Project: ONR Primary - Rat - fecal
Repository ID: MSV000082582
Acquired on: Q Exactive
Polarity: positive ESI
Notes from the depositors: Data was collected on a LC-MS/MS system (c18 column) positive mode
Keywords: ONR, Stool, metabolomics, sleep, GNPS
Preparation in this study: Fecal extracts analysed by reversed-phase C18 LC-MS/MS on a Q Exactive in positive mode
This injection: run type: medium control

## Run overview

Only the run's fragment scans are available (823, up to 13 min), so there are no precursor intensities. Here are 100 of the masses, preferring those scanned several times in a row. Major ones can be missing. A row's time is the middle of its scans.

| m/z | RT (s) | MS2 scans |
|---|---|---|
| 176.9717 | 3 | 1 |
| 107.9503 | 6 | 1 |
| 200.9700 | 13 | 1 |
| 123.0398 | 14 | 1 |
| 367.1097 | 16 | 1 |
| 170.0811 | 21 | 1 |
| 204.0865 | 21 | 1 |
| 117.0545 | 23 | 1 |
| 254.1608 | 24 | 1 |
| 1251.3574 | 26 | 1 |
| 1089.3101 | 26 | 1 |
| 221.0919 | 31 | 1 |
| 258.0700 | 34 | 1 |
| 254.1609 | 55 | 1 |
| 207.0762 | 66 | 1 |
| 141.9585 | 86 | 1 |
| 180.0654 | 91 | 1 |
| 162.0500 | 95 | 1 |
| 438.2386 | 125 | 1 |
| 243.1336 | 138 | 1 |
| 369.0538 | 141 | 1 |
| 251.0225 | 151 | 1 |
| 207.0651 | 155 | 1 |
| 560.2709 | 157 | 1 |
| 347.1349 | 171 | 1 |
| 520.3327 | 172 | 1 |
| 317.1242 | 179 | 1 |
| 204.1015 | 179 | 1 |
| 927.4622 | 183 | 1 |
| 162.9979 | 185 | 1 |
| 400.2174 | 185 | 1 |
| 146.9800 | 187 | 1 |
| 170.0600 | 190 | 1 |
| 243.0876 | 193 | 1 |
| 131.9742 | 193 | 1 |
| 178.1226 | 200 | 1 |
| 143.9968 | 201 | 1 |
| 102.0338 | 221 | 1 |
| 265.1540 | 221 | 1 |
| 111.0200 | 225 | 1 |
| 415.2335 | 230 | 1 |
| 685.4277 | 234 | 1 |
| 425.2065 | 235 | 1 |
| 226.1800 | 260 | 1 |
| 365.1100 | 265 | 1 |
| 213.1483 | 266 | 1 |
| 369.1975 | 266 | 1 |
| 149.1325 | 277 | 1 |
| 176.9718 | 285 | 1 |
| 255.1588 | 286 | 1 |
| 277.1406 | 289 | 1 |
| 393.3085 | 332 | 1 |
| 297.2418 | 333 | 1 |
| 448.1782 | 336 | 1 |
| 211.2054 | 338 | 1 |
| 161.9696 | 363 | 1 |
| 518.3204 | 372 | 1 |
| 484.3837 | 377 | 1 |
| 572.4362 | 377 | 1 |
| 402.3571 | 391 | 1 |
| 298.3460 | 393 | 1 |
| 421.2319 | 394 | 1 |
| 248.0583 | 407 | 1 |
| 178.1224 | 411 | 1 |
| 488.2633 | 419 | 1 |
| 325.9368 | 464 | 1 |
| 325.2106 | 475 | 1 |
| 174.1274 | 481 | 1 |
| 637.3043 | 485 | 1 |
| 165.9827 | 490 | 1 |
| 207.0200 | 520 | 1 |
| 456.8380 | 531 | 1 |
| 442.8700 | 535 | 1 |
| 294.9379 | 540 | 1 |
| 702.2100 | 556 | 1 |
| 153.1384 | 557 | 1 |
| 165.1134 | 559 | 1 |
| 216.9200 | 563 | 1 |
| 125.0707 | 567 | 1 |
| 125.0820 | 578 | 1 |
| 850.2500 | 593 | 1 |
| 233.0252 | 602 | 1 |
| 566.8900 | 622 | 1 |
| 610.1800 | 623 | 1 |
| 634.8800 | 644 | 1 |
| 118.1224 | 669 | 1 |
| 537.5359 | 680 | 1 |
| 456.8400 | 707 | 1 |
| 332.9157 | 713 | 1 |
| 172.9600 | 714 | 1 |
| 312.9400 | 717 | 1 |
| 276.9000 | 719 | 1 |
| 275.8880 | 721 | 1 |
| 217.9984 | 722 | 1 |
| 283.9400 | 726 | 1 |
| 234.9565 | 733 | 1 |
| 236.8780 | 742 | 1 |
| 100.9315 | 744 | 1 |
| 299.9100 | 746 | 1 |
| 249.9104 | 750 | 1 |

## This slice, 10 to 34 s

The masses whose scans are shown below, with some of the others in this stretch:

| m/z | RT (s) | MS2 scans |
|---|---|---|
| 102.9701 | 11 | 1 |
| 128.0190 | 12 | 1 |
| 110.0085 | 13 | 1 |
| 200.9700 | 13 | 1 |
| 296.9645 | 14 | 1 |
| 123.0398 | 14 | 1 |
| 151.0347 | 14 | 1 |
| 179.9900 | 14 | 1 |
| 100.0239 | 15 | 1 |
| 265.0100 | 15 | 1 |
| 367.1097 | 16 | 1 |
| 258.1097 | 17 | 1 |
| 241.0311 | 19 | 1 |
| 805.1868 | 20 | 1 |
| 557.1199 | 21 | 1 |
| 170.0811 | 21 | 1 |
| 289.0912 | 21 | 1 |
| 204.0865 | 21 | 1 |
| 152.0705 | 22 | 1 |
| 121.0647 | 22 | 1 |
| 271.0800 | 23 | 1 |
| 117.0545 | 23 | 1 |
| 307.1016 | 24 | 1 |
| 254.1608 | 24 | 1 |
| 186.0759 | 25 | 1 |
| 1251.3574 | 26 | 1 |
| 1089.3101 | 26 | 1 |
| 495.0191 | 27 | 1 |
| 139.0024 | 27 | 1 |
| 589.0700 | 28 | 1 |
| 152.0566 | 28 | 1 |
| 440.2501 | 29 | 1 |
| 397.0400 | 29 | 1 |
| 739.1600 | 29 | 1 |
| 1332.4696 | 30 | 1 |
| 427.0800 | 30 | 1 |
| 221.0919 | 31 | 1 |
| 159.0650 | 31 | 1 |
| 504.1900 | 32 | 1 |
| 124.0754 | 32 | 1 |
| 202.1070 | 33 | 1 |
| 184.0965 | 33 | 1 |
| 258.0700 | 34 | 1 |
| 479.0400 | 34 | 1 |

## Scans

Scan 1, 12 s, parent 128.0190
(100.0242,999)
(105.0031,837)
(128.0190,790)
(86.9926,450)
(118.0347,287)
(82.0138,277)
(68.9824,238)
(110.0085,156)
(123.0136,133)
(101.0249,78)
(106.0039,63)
Reads as magnesium adduct ion (MgC3H6NO3+).

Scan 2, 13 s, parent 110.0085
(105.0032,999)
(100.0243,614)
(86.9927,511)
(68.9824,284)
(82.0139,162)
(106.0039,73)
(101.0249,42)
Reads as magnesium adduct ion (MgC3H4NO2+).

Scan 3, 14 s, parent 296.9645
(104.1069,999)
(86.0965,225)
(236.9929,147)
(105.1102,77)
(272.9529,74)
Likely inorganic or metal-containing ion. A better scan would help confirm this.

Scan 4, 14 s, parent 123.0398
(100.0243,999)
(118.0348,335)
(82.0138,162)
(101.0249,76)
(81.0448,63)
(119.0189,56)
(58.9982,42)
Reads as magnesium adduct ion (MgC4H7N2O+).

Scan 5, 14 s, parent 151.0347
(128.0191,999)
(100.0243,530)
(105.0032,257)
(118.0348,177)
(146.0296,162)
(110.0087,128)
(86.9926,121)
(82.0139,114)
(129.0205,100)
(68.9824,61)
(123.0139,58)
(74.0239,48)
Reads as magnesium adduct ion (MgC5H7N2O2+).

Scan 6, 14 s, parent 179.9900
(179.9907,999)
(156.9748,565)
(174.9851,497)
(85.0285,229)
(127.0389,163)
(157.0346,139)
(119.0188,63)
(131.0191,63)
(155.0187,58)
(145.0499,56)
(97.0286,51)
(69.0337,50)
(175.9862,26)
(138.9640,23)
Formula: undetermined. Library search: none.

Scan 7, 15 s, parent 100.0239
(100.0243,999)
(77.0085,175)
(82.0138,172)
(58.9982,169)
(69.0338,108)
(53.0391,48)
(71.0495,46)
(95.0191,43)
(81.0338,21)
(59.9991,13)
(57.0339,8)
Reads as magnesium adduct ion (MgC2H6NO2+).

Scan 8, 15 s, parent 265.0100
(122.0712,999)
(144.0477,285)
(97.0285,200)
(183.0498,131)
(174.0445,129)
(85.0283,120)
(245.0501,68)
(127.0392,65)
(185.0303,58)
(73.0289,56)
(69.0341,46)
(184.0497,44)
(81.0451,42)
Likely inorganic or metal-containing ion. A better scan would help confirm this.

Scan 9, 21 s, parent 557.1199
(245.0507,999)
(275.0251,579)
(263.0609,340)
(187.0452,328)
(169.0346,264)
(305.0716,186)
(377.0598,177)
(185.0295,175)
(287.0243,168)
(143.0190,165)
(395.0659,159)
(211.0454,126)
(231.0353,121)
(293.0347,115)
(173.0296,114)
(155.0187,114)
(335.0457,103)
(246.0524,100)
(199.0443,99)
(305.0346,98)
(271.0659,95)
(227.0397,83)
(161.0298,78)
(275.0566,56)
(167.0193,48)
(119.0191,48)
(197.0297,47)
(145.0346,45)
Formula candidates: C17H25N4O17+, score 0.11. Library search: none.

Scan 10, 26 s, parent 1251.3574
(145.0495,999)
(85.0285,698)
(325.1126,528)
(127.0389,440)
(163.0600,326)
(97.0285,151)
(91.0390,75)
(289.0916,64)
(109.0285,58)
Fragments with one fitting formula: 145.0495 C6H9O4+, 127.0389 C6H7O3+, 109.0285 C6H5O2+, 97.0285 C5H5O2+, 91.0390 C3H7O3+, 85.0285 C4H5O2+. Formula: undetermined. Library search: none.

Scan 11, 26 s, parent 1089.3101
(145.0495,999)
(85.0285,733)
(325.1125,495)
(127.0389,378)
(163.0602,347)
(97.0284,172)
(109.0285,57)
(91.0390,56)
Fragments with one fitting formula: 163.0602 C6H11O5+, 145.0495 C6H9O4+, 127.0389 C6H7O3+, 109.0285 C6H5O2+, 97.0284 C5H5O2+, 91.0390 C3H7O3+, 85.0285 C4H5O2+. Commonly read as 163.0602 (hexose oxonium), though other structures fit. Formula: undetermined. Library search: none.

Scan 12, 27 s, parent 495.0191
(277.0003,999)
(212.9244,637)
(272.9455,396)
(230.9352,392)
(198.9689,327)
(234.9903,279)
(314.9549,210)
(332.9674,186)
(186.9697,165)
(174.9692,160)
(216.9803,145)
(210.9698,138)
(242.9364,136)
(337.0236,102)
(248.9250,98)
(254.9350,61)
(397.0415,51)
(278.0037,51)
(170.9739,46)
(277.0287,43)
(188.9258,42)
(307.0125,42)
Likely inorganic or metal-containing ion.

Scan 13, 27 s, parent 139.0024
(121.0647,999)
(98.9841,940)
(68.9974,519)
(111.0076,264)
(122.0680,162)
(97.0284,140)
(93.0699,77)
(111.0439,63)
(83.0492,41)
Tentative composition C6H3O4+. Some main peaks are unassigned, so the spectrum may be mixed.

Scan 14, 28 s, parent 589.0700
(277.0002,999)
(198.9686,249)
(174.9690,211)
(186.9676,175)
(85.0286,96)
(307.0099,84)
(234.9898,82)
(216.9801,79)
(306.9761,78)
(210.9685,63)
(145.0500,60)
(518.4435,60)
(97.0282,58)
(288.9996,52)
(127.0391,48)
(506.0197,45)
Fragments with one fitting formula: 97.0282 C5H5O2+, 85.0286 C4H5O2+. Formula: undetermined. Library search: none.

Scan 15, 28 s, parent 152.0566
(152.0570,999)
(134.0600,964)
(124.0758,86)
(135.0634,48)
Ion formula C5H6N5O+; adduct and structure open.

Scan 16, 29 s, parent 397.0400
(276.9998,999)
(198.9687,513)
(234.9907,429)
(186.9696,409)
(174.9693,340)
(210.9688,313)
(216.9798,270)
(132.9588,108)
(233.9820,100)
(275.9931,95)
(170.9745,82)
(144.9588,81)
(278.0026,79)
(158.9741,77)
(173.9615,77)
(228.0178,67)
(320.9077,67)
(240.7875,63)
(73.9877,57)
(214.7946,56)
Likely inorganic or metal-containing ion.

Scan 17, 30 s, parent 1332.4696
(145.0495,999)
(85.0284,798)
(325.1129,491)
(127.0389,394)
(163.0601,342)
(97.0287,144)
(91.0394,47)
Fragments with one fitting formula: 163.0601 C6H11O5+, 145.0495 C6H9O4+, 127.0389 C6H7O3+, 97.0287 C5H5O2+, 85.0284 C4H5O2+. Commonly read as 163.0601 (hexose oxonium), though other structures fit. Formula: undetermined. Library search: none.

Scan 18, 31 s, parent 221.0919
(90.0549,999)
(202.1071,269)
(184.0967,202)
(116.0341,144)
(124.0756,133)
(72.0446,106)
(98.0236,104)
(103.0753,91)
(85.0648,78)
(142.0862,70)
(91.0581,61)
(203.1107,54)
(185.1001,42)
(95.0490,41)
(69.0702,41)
Tentative composition C11H13N2O3+.
Possible structures for C11H12N2O3 [M+H]+ (probability): Oxindolylalanine, NC(CC1C(=O)Nc2ccccc21)C(=O)O 15%; none of these 85%
Annotated peaks: 69.0702 = C5H9+; 72.0446 = C3H6NO+; 85.0648 = C5H9O+; 90.0549 = C3H8NO2+; 95.0490 = C6H7O+; 98.0236 = C4H4NO2+; 116.0341 = C4H6NO3+; 124.0756 = C7H10NO+ (C4H3NO2 lost)

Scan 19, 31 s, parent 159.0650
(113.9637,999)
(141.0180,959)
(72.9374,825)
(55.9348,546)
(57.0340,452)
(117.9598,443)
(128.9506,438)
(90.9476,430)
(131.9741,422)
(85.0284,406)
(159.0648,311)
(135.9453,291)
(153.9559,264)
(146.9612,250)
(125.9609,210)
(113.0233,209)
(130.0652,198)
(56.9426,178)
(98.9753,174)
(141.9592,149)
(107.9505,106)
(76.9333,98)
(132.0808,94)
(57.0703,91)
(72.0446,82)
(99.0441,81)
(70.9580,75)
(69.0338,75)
Tentative composition C7H11O4+. A better scan would help confirm this. Some main peaks are unassigned, so the spectrum may be mixed.

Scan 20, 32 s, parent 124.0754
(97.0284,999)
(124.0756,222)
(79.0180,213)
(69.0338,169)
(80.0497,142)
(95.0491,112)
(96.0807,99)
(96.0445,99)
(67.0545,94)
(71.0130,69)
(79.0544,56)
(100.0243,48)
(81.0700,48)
Ion formula C7H10NO+; adduct and structure open. May be an in-source fragment.

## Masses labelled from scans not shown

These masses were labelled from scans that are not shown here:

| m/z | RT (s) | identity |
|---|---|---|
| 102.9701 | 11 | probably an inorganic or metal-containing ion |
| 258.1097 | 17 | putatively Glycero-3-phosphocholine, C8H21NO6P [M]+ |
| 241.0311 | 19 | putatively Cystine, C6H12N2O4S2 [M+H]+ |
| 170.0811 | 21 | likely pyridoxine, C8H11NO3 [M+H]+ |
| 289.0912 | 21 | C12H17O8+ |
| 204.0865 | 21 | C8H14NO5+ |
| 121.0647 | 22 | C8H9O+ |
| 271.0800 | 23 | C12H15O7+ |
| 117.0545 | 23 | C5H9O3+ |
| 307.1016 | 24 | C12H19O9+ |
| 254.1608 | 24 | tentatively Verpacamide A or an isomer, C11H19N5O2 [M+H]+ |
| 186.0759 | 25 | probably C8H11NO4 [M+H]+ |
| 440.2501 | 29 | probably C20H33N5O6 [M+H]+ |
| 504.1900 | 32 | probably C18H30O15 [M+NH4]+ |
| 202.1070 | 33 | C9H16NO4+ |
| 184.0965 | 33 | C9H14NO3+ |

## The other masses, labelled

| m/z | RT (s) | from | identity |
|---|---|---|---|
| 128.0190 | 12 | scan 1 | probably a magnesium adduct ion |
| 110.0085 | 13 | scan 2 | probably a magnesium adduct ion |
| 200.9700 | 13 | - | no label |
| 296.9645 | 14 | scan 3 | probably an inorganic or metal-containing ion |
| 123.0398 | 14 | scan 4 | probably a magnesium adduct ion |
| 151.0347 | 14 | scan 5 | probably a magnesium adduct ion |
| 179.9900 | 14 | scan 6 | no label |
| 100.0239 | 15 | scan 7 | probably a magnesium adduct ion |
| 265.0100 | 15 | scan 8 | probably an inorganic or metal-containing ion |
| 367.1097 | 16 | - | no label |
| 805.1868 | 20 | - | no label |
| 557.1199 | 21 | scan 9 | no label |
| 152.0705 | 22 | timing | probably [M+H-H2O]+ of the molecule that gives 170.0811 (likely pyridoxine) |
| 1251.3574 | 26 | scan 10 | no label |
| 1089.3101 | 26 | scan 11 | no label |
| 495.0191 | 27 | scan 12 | probably an inorganic or metal-containing ion |
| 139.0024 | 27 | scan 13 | tentatively C6H3O4+ (the spectrum may be mixed) |
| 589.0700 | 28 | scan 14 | no label |
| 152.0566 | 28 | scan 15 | probably C5H6N5O+ |
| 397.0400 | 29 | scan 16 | probably an inorganic or metal-containing ion |
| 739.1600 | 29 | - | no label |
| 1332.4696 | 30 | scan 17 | no label |
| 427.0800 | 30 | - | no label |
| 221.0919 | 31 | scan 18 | tentatively C11H13N2O3+ |
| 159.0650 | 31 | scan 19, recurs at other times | tentatively C7H11O4+ (the spectrum may be mixed) (perhaps background, or a peak's tail) |
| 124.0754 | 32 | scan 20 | probably C7H10NO+ |
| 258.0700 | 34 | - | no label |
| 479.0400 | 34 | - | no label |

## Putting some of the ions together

- At 21 s, 2 masses probably come from one molecule, likely pyridoxine (C8H11NO3): 170.0811 [M+H]+ and 152.0705 [M+H-H2O]+.